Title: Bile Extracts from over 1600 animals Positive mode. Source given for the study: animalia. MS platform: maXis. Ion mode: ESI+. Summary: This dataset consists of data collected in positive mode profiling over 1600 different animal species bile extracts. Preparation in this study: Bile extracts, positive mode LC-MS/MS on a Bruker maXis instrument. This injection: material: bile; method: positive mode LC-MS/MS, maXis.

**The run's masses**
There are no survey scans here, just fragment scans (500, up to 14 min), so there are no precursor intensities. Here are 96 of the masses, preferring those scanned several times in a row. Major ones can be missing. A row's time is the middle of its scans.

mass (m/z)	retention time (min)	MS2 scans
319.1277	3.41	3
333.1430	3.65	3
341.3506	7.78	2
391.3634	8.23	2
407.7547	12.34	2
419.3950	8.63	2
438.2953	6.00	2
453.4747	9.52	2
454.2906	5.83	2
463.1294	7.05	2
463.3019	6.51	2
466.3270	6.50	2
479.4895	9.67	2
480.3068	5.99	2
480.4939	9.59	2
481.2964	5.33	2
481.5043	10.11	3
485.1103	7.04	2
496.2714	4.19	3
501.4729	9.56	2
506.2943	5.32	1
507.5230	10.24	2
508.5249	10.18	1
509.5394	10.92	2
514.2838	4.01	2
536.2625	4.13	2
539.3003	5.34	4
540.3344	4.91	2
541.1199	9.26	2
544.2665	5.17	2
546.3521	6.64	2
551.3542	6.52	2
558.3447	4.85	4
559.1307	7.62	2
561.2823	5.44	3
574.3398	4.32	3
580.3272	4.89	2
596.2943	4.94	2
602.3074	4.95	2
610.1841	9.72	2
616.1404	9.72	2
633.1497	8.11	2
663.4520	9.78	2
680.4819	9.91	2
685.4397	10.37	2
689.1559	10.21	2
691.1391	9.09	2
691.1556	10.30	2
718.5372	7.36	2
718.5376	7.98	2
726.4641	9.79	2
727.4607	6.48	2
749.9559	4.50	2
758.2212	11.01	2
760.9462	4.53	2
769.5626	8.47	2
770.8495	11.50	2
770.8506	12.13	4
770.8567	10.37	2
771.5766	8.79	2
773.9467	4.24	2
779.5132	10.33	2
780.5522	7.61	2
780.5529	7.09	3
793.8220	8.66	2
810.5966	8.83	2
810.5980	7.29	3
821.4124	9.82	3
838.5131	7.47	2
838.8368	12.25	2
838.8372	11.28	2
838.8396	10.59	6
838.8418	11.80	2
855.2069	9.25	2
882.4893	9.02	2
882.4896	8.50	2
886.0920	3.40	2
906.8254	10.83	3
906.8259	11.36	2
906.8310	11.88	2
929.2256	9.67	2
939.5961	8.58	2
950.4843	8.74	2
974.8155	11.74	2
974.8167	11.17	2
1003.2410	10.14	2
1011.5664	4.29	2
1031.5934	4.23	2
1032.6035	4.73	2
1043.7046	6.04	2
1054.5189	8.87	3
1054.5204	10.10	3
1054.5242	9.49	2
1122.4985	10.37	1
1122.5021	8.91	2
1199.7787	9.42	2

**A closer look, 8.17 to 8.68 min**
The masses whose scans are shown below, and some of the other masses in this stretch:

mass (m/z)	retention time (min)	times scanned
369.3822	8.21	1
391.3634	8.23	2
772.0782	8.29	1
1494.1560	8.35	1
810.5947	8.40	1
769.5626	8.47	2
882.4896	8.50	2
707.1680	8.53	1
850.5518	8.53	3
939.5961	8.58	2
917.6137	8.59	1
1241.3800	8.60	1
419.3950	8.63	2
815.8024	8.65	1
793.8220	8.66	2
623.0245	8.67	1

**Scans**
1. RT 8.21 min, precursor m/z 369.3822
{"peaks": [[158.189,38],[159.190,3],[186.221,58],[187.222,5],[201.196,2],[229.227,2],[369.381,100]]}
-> [M+H]+ of C23H48N2O; probably 1-decyl-3-dodecylurea, CCCCCCCCCCCCNC(=O)NCCCCCCCCCC or a near isomer. (p = 0.78). Class: Organic carbonic acids and derivatives.
Assigned peaks: 158.189 = C10H24N+; 186.221 = C12H28N+; 369.381 = C23H49N2O+ precursor

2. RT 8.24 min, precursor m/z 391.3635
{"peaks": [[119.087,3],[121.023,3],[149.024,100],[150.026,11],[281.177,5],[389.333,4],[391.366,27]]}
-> Elutes with scan 1, and together they fit one molecule, C23H48N2O, as [M+H]+ there and [M+Na]+ here. So this ion is probably C23H48N2NaO+.

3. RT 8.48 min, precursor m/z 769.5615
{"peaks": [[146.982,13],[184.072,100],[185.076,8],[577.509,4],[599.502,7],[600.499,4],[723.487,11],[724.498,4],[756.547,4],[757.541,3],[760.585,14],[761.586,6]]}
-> Best ion formula, uncertain: C43H79NO8P+. What was isolated is the M+1 isotope of that ion. (p = 0.62)

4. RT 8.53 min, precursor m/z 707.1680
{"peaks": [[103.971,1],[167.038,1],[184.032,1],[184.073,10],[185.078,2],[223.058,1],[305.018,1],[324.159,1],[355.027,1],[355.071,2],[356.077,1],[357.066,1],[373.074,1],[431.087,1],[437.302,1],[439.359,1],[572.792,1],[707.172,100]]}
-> Likely siloxane background ion. A better scan would help confirm this. (p = 0.93)

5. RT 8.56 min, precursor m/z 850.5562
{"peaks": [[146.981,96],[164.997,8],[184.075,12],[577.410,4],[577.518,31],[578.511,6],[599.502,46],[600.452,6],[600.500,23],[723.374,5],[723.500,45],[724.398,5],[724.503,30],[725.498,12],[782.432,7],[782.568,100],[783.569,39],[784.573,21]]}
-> Best ion formula, uncertain: C45H82NNaO10P+. This ion alone may not settle the call. (p = 0.70).
Assigned peaks: 146.981 = C2H5NaO4P+

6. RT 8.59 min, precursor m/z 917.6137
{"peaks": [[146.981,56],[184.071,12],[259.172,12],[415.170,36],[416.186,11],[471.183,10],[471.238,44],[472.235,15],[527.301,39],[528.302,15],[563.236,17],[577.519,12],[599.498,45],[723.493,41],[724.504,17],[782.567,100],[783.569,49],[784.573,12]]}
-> Tentatively CC(C)(C)c1cc(CCC(=O)OCC(CO)(COC(=O)CCc2cc(C(C)(C)C)c(O)c(C(C)(C)C)c2)COC(=O)CCc2cc(C(C)(C)C)c(O)c(C(C)(C)C)c2)cc(C(C)(C)C)c1O (C56H84O10, [M+H]+). A better scan would help confirm this. (p = 0.68).
Possible structures for C56H84O10 [M+H]+ (probability): 0.68 CC(C)(C)c1cc(CCC(=O)OCC(CO)(COC(=O)CCc2cc(C(C)(C)C)c(O)c(C(C)(C)C)c2)COC(=O)CCc2cc(C(C)(C)C)c(O)c(C(C)(C)C)c2)cc(C(C)(C)C)c1O; 0.32 something else
Assigned peaks: 415.170 = C30H23O2+; 471.183 = C29H27O6+; 471.238 = C27H35O7+; 527.301 = C31H43O7+; 577.519 = C37H69O4+; 599.498 = C39H67O4+; 723.493 = C48H67O5+

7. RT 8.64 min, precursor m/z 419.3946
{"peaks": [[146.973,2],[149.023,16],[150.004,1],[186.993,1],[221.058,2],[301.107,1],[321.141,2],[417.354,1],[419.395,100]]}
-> Ion formula C25H52N2NaO+; adduct and structure open. This ion alone may not settle the call.

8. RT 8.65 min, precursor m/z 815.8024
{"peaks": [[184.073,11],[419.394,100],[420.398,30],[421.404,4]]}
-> Best ion formula, uncertain: C50H104N4NaO2+. This ion alone may not settle the call. (p = 0.78).
Assigned peaks: 419.394 = C25H52N2NaO+

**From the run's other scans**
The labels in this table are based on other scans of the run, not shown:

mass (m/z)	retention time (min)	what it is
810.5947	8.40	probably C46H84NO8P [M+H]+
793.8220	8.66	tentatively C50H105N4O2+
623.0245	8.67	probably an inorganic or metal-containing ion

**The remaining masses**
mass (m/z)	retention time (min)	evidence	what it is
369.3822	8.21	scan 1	likely 1-decyl-3-dodecylurea or an isomer, C23H48N2O [M+H]+, usually a lab contaminant
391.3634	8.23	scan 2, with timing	probably [M+Na]+ of the molecule that gives 369.3822 (likely 1-decyl-3-dodecylurea or an isomer), usually a lab contaminant
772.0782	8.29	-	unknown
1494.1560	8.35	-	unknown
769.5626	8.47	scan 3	perhaps an isotope peak of C43H79NO8P+
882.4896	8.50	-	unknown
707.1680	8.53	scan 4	probably a siloxane background ion
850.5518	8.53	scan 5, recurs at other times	tentatively C45H82NNaO10P+ (perhaps background, or a peak's tail)
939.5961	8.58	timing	probably [M+Na]+ of the molecule that gives 917.6137 (C56H84O10), usually a lab contaminant
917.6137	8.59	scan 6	tentatively CC(C)(C)c1cc(CCC(=O)OCC(CO)(COC(=O)CCc2cc(C(C)(C)C)c(O)c(C(C)(C)C)c2)COC(=O)CCc2cc(C(C)(C)C)c(O)c(C(C)(C)C)c2)cc(C(C)(C)C)c1O, C56H84O10 [M+H]+, usually a lab contaminant
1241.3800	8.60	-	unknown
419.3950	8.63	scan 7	probably C25H52N2NaO+
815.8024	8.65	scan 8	tentatively C50H104N4NaO2+

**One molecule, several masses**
- At 8.21 min, 2 masses probably come from one molecule, likely 1-decyl-3-dodecylurea or an isomer (C23H48N2O), usually a lab contaminant: 369.3822 [M+H]+ and 391.3634 [M+Na]+.
- At 8.59 min, 2 masses probably come from one molecule, tentatively CC(C)(C)c1cc(CCC(=O)OCC(CO)(COC(=O)CCc2cc(C(C)(C)C)c(O)c(C(C)(C)C)c2)COC(=O)CCc2cc(C(C)(C)C)c(O)c(C(C)(C)C)c2)cc(C(C)(C)C)c1O (C56H84O10), usually a lab contaminant: 917.6137 [M+H]+ and 939.5961 [M+Na]+.